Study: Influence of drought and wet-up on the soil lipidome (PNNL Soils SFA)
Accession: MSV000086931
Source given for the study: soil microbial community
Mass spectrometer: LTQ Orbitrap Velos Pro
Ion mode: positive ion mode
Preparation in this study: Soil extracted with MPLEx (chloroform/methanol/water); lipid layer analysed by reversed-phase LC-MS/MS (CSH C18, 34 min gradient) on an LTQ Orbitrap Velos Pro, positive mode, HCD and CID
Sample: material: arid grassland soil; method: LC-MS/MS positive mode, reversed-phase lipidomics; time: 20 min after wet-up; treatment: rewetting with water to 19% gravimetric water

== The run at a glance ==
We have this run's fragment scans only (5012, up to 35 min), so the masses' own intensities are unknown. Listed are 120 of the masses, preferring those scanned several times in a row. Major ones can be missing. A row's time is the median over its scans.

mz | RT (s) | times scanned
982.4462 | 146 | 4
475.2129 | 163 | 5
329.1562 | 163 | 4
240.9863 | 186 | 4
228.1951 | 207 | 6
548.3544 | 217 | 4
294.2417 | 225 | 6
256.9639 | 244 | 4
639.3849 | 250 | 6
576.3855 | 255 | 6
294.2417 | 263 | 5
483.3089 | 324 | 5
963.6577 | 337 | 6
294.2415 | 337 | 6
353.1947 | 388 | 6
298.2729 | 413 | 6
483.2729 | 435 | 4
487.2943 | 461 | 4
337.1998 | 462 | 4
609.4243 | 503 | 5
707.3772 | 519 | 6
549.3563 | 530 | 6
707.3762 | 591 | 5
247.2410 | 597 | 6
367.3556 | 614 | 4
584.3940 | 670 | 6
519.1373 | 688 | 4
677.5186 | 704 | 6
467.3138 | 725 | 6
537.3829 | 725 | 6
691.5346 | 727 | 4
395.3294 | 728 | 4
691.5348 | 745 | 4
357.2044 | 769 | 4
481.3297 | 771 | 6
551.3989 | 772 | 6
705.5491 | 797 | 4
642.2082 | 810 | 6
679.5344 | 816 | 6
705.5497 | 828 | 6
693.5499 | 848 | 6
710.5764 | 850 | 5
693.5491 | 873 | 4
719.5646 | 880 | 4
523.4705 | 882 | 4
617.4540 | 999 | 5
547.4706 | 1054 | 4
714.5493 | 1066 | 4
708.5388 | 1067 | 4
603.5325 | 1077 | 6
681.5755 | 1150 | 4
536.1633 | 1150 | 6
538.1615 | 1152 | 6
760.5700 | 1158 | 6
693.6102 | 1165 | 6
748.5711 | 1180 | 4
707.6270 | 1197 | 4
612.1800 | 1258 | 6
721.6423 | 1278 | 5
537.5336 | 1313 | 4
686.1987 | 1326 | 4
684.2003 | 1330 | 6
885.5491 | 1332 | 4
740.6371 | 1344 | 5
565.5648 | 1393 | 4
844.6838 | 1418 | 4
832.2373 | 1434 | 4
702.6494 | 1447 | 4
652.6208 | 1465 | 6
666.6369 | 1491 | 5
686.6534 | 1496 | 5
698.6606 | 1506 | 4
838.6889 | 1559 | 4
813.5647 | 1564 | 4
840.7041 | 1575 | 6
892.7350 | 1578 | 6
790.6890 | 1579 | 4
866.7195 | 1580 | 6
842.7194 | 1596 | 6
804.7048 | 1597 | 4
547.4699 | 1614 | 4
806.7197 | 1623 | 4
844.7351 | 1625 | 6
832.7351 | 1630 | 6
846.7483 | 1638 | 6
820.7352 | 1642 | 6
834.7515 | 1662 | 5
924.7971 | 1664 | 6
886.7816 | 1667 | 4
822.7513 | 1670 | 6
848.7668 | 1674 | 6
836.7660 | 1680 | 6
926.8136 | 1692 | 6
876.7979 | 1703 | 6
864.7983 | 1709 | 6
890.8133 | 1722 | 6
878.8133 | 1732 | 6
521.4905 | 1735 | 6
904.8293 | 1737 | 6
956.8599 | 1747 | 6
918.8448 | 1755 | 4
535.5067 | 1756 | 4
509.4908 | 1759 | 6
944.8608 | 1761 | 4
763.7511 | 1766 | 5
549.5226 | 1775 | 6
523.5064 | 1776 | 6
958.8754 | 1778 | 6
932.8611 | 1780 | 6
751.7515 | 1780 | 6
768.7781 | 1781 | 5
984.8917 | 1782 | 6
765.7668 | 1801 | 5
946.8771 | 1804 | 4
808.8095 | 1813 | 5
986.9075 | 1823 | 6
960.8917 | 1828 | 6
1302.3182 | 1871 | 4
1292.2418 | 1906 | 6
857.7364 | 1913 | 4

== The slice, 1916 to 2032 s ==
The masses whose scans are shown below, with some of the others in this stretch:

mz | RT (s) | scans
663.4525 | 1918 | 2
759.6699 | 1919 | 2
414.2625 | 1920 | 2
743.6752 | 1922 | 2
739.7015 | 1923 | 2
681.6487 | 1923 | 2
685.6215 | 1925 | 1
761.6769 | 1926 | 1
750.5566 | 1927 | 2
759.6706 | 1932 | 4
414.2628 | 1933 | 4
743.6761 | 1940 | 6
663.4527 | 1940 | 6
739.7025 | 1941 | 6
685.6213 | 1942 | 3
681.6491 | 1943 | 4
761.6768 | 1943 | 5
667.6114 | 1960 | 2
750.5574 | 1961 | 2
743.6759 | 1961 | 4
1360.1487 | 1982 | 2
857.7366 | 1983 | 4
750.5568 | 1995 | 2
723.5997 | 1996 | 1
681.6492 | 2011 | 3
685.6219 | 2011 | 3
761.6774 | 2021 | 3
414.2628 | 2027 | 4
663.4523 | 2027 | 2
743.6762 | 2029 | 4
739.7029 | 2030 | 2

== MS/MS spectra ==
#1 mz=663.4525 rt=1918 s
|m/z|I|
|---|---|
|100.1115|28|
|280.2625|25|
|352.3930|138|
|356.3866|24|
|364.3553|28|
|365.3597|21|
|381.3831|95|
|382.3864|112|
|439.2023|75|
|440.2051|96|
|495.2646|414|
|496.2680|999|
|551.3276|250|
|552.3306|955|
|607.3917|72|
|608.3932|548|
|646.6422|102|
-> Composition C42H64O4P+; not identified further. Much of the strong signal is not assigned to this ion.

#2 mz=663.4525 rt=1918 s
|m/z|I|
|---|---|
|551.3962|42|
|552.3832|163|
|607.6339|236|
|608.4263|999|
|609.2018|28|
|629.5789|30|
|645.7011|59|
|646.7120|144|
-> Composition C42H64O4P+; not identified further. A better scan would help confirm this.

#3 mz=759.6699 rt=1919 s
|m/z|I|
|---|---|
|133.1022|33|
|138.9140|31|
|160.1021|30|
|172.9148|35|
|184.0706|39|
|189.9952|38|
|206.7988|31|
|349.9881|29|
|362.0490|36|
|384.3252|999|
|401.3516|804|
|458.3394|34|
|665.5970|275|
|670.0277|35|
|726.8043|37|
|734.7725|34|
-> Tentative formulas, best first: C44H92N2O5P+ 0.08.

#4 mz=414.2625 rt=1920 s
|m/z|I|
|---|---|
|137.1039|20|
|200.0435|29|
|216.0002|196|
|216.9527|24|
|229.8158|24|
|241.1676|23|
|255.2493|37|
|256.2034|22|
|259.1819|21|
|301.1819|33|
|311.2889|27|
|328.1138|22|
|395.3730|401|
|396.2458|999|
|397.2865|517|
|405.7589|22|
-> Best ion formula, uncertain: C25H36NO4+.

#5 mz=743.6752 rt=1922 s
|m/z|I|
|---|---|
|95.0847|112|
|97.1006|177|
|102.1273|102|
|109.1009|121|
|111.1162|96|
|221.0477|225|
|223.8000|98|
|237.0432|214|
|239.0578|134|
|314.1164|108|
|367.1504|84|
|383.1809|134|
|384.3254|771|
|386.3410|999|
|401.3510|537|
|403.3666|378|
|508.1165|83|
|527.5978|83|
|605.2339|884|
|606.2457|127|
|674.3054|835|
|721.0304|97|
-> Best ion formula, uncertain: C49H88N2NaO+. A better scan would help confirm this. (p = 0.77)

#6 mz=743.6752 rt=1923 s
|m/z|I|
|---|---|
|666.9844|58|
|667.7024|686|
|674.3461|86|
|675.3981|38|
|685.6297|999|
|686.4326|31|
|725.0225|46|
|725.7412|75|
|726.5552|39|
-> Best ion formula, uncertain: C49H88N2NaO+. A better scan would help confirm this.

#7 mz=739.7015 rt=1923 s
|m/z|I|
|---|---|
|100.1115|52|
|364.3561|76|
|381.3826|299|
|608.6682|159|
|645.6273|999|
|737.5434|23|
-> By mass alone: 100.1115 C6H14N+. Tentative formulas, best first: C49H91N2O2+ 0.39.

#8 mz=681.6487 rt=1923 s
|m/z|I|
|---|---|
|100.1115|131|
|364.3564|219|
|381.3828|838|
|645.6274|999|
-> Losses from the precursor: 2 H2O to 645.6274. Fragment formulas: 645.6274 C42H81N2O2+, 381.3828 C24H49N2O+, 364.3564 C24H46NO+, 100.1115 C6H14N+. Tentatively CCCCCCC(O)CCCCCCCCCCC(=O)NCCCCCCNC(=O)CCCCCCCCCCC(O)CCCCCC or a related isomer (C42H84N2O4, [M+H]+). (p = 0.58)

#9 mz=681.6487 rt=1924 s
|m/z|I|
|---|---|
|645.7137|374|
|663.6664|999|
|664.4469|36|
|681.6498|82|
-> Reads as inorganic or metal-containing ion. (p = 0.65)

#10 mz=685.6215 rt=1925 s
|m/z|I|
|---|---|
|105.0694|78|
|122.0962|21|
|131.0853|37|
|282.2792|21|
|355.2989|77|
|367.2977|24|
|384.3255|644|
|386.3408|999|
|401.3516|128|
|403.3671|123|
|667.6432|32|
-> Assigned ions: 386.3408 C26H44NO+, 384.3255 C26H42NO+. Best ion formula, uncertain: C44H81N2O3+. (p = 0.67).
Possible structures for C44H80N2O3 [M+H]+ (probability): 0.15 CCCCCCCCCCCCCCCCCC(=O)NCc1cccc(CNC(=O)CCCCCCCCCCC(O)CCCCCC)c1 | 0.04 CCCCCCCCCCCCCCCCCC(=O)NCc1ccc(CNC(=O)CCCCCCCCCCC(O)CCCCCC)cc1 (in silico) | 0.81 not listed

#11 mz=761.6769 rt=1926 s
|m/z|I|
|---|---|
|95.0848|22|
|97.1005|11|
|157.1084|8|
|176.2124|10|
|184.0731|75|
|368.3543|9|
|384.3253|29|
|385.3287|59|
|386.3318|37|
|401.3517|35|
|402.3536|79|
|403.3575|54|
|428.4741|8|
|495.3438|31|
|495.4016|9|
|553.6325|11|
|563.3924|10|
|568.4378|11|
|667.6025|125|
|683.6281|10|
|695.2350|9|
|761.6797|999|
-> By mass alone: 97.1005 C7H13+, 95.0848 C7H11+.

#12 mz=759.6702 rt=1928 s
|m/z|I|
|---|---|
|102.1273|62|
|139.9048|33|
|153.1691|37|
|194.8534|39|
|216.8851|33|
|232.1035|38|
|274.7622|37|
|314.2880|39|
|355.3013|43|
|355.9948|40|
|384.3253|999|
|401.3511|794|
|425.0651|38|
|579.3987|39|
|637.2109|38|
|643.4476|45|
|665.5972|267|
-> By mass alone: 102.1273 C6H16N+. Tentative formulas, best first: C44H92N2O5P+ 0.11.

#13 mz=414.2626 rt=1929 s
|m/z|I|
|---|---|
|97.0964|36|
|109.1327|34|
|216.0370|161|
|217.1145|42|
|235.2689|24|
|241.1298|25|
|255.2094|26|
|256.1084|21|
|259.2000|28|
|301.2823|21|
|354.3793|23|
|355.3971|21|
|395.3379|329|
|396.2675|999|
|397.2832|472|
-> Composition C25H36NO4+; not identified further. A better scan would help confirm this. Much of the strong signal is not assigned to this ion.

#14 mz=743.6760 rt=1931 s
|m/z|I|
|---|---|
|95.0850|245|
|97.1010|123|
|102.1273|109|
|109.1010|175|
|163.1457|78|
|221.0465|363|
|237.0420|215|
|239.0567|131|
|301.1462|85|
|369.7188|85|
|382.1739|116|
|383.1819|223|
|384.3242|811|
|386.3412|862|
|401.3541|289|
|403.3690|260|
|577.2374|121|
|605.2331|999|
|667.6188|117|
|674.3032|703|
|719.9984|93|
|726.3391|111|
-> Best ion formula, uncertain: C49H88N2NaO+. A better scan would help confirm this.

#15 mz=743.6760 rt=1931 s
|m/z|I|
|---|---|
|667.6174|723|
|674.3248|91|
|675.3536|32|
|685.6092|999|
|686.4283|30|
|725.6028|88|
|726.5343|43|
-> Best ion formula, uncertain: C49H88N2NaO+. A better scan would help confirm this. (p = 0.80)

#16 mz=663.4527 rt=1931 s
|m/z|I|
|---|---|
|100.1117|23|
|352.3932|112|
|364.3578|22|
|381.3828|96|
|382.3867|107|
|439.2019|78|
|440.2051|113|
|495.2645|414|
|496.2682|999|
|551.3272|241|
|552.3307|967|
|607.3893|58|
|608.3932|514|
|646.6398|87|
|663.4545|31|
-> Composition C42H64O4P+; not identified further. Much of the strong signal is not assigned to this ion.

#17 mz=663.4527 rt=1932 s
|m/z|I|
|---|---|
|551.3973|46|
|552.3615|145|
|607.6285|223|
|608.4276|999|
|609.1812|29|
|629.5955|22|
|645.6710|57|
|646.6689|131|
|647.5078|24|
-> Composition C42H64O4P+; not identified further. A better scan would help confirm this.

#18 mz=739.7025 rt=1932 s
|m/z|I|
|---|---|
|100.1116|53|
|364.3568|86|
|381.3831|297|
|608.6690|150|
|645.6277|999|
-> Tentative formulas, best first: C49H91N2O2+ 0.64. Under C49H91N2O2+: peaks explained: 645.6277 C42H81N2O2+, 608.6690 C41H86NO+, 381.3831 C24H49N2O+, 364.3568 C24H46NO+.

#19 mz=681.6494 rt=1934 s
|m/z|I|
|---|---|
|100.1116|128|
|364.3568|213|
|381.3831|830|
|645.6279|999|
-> Losses from the precursor: 2 H2O to 645.6279. Peaks explained: 645.6279 C42H81N2O2+, 381.3831 C24H49N2O+, 364.3568 C24H46NO+, 100.1116 C6H14N+. Tentatively CCCCCCC(O)CCCCCCCCCCC(=O)NCCCCCCNC(=O)CCCCCCCCCCC(O)CCCCCC or a related isomer (C42H84N2O4, [M+H]+). (p = 0.58) Class: Fatty Acyls.

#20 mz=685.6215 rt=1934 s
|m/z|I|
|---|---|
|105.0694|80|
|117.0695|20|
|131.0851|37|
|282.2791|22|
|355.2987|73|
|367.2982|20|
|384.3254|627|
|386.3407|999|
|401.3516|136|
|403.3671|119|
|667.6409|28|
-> Best ion formula, uncertain: C44H81N2O3+. (p = 0.67).
Possible structures for C44H80N2O3 [M+H]+ (probability): 0.15 CCCCCCCCCCCCCCCCCC(=O)NCc1cccc(CNC(=O)CCCCCCCCCCC(O)CCCCCC)c1 | 0.04 CCCCCCCCCCCCCCCCCC(=O)NCc1ccc(CNC(=O)CCCCCCCCCCC(O)CCCCCC)cc1 (in silico) | 0.81 not listed

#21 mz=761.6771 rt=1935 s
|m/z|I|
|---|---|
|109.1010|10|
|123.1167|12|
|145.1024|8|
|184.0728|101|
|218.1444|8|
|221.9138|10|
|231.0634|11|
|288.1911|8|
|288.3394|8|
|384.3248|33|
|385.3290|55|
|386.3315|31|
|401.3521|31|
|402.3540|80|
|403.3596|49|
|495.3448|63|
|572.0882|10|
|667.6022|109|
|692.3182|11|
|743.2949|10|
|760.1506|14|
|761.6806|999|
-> By mass alone: 123.1167 C9H15+, 109.1010 C8H13+.

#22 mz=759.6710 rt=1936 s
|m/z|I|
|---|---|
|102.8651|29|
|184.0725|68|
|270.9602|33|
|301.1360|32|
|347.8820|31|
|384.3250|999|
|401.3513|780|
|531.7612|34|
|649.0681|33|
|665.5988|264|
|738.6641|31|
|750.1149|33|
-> Tentative formulas, best first: C44H92N2O5P+ 0.21.

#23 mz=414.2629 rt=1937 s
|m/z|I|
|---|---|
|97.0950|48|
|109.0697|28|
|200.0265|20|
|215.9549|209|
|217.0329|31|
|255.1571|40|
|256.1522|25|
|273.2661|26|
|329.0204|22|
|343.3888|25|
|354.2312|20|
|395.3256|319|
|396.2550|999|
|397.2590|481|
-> Composition C25H36NO4+; not identified further. A better scan would help confirm this.

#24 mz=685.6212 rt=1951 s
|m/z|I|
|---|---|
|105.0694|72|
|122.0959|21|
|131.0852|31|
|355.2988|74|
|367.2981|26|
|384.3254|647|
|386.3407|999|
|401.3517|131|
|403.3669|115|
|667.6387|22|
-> Assigned ions: 403.3669 C26H47N2O+, 401.3517 C26H45N2O+, 386.3407 C26H44NO+, 384.3254 C26H42NO+, 355.2988 C25H39O+, 105.0694 C8H9+. Best ion formula, uncertain: C44H81N2O3+. (p = 0.67).
Possible structures for C44H80N2O3 [M+H]+ (probability): 0.15 CCCCCCCCCCCCCCCCCC(=O)NCc1cccc(CNC(=O)CCCCCCCCCCC(O)CCCCCC)c1 | 0.04 CCCCCCCCCCCCCCCCCC(=O)NCc1ccc(CNC(=O)CCCCCCCCCCC(O)CCCCCC)cc1 (in silico) | 0.81 not listed

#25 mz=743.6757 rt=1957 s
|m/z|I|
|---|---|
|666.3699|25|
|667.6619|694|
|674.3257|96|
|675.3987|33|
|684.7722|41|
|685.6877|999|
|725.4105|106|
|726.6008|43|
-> Best ion formula, uncertain: C49H88N2NaO+. A better scan would help confirm this.

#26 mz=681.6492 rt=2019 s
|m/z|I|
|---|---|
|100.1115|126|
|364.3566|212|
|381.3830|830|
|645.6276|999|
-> Losses from the precursor: 2 H2O to 645.6276. Peaks explained: 645.6276 C42H81N2O2+, 381.3830 C24H49N2O+. Tentatively CCCCCCC(O)CCCCCCCCCCC(=O)NCCCCCCNC(=O)CCCCCCCCCCC(O)CCCCCC or a related isomer (C42H84N2O4, [M+H]+). (p = 0.58)

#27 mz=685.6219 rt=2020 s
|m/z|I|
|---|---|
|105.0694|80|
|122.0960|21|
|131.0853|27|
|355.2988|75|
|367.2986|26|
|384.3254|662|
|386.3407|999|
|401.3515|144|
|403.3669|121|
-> Assigned ions: 403.3669 C26H47N2O+, 401.3515 C26H45N2O+, 386.3407 C26H44NO+, 384.3254 C26H42NO+. Best ion formula, uncertain: C44H81N2O3+. (p = 0.67).
Possible structures for C44H80N2O3 [M+H]+ (probability): 0.15 CCCCCCCCCCCCCCCCCC(=O)NCc1cccc(CNC(=O)CCCCCCCCCCC(O)CCCCCC)c1 | 0.04 CCCCCCCCCCCCCCCCCC(=O)NCc1ccc(CNC(=O)CCCCCCCCCCC(O)CCCCCC)cc1 (in silico) | 0.81 not listed

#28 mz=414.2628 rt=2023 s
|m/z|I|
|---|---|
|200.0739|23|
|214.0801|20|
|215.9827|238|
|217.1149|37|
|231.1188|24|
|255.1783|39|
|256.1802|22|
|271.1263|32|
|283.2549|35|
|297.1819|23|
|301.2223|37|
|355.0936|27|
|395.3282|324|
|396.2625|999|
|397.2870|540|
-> Composition C25H36NO4+; not identified further. A better scan would help confirm this. Much of the strong signal is not assigned to this ion.

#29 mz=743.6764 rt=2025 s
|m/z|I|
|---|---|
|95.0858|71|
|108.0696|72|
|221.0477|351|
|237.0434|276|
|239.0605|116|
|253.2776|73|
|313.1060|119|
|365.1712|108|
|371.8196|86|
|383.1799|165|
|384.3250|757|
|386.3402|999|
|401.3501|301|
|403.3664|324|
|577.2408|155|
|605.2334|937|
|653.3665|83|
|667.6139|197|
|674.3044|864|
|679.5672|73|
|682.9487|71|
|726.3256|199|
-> Best ion formula, uncertain: C49H88N2NaO+. A better scan would help confirm this.

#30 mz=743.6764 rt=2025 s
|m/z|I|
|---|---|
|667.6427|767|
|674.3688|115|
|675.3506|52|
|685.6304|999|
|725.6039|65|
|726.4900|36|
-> Best ion formula, uncertain: C49H88N2NaO+. A better scan would help confirm this.

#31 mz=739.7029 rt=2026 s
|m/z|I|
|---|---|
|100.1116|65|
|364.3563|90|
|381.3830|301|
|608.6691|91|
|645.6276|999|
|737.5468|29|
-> Tentative formulas, best first: C49H91N2O2+ 0.74. Under C49H91N2O2+: assigned ions: 645.6276 C42H81N2O2+, 608.6691 C41H86NO+, 381.3830 C24H49N2O+, 364.3563 C24H46NO+.

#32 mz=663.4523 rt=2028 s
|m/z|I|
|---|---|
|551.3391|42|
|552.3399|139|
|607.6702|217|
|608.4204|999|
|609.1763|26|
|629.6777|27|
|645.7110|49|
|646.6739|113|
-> Composition C42H64O4P+; not identified further. A better scan would help confirm this.

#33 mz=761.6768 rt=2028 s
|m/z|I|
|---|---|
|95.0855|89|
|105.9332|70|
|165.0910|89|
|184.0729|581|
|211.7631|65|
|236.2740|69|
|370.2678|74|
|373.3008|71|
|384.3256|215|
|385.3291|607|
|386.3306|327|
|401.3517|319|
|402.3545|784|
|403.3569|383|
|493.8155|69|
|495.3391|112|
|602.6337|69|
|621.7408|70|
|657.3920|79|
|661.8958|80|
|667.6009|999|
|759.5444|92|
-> By mass alone: 165.0910 C10H13O2+, 95.0855 C7H11+.

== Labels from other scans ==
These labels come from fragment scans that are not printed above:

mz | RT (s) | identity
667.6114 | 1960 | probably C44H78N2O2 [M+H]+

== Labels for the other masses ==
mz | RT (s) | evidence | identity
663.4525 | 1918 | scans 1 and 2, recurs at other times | probably C42H64O4P+ (the spectrum may be mixed) (perhaps background, or a peak's tail)
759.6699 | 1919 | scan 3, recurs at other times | no label (perhaps background, or a peak's tail)
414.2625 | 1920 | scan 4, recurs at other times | tentatively C25H36NO4+ (perhaps background, or a peak's tail)
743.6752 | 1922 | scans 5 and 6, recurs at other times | tentatively C49H88N2NaO+ (perhaps background, or a peak's tail)
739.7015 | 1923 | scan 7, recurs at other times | no label (perhaps background, or a peak's tail)
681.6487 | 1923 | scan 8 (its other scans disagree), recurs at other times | tentatively CCCCCCC(O)CCCCCCCCCCC(=O)NCCCCCCNC(=O)CCCCCCCCCCC(O)CCCCCC or an isomer, C42H84N2O4 [M+H]+, usually a lab contaminant (perhaps background, or a peak's tail)
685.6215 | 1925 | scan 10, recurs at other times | tentatively C44H81N2O3+ (perhaps background, or a peak's tail)
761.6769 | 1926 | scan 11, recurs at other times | no label (perhaps background, or a peak's tail)
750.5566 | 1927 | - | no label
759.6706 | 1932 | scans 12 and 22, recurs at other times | no label (perhaps background, or a peak's tail)
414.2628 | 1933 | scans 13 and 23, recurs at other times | probably C25H36NO4+ (the spectrum may be mixed) (perhaps background, or a peak's tail)
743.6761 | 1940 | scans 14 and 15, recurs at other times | tentatively C49H88N2NaO+ (perhaps background, or a peak's tail)
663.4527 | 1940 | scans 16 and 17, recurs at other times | probably C42H64O4P+ (the spectrum may be mixed) (perhaps background, or a peak's tail)
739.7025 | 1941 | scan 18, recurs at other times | no label (perhaps background, or a peak's tail)
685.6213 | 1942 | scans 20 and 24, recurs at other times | tentatively C44H81N2O3+ (perhaps background, or a peak's tail)
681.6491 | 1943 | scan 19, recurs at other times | tentatively CCCCCCC(O)CCCCCCCCCCC(=O)NCCCCCCNC(=O)CCCCCCCCCCC(O)CCCCCC or an isomer, C42H84N2O4 [M+H]+, usually a lab contaminant (perhaps background, or a peak's tail)
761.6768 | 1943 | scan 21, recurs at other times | no label (perhaps background, or a peak's tail)
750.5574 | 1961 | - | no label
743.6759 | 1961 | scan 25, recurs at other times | tentatively C49H88N2NaO+ (perhaps background, or a peak's tail)
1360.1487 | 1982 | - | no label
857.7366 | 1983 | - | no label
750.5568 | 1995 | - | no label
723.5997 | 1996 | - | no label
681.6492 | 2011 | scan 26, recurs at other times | tentatively CCCCCCC(O)CCCCCCCCCCC(=O)NCCCCCCNC(=O)CCCCCCCCCCC(O)CCCCCC or an isomer, C42H84N2O4 [M+H]+, usually a lab contaminant (perhaps background, or a peak's tail)
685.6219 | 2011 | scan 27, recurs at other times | tentatively C44H81N2O3+ (perhaps background, or a peak's tail)
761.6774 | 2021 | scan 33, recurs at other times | no label (perhaps background, or a peak's tail)
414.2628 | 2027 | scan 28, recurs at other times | probably C25H36NO4+ (the spectrum may be mixed) (perhaps background, or a peak's tail)
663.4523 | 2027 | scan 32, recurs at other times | probably C42H64O4P+ (perhaps background, or a peak's tail)
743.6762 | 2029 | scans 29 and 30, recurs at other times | tentatively C49H88N2NaO+ (perhaps background, or a peak's tail)
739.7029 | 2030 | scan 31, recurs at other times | no label (perhaps background, or a peak's tail)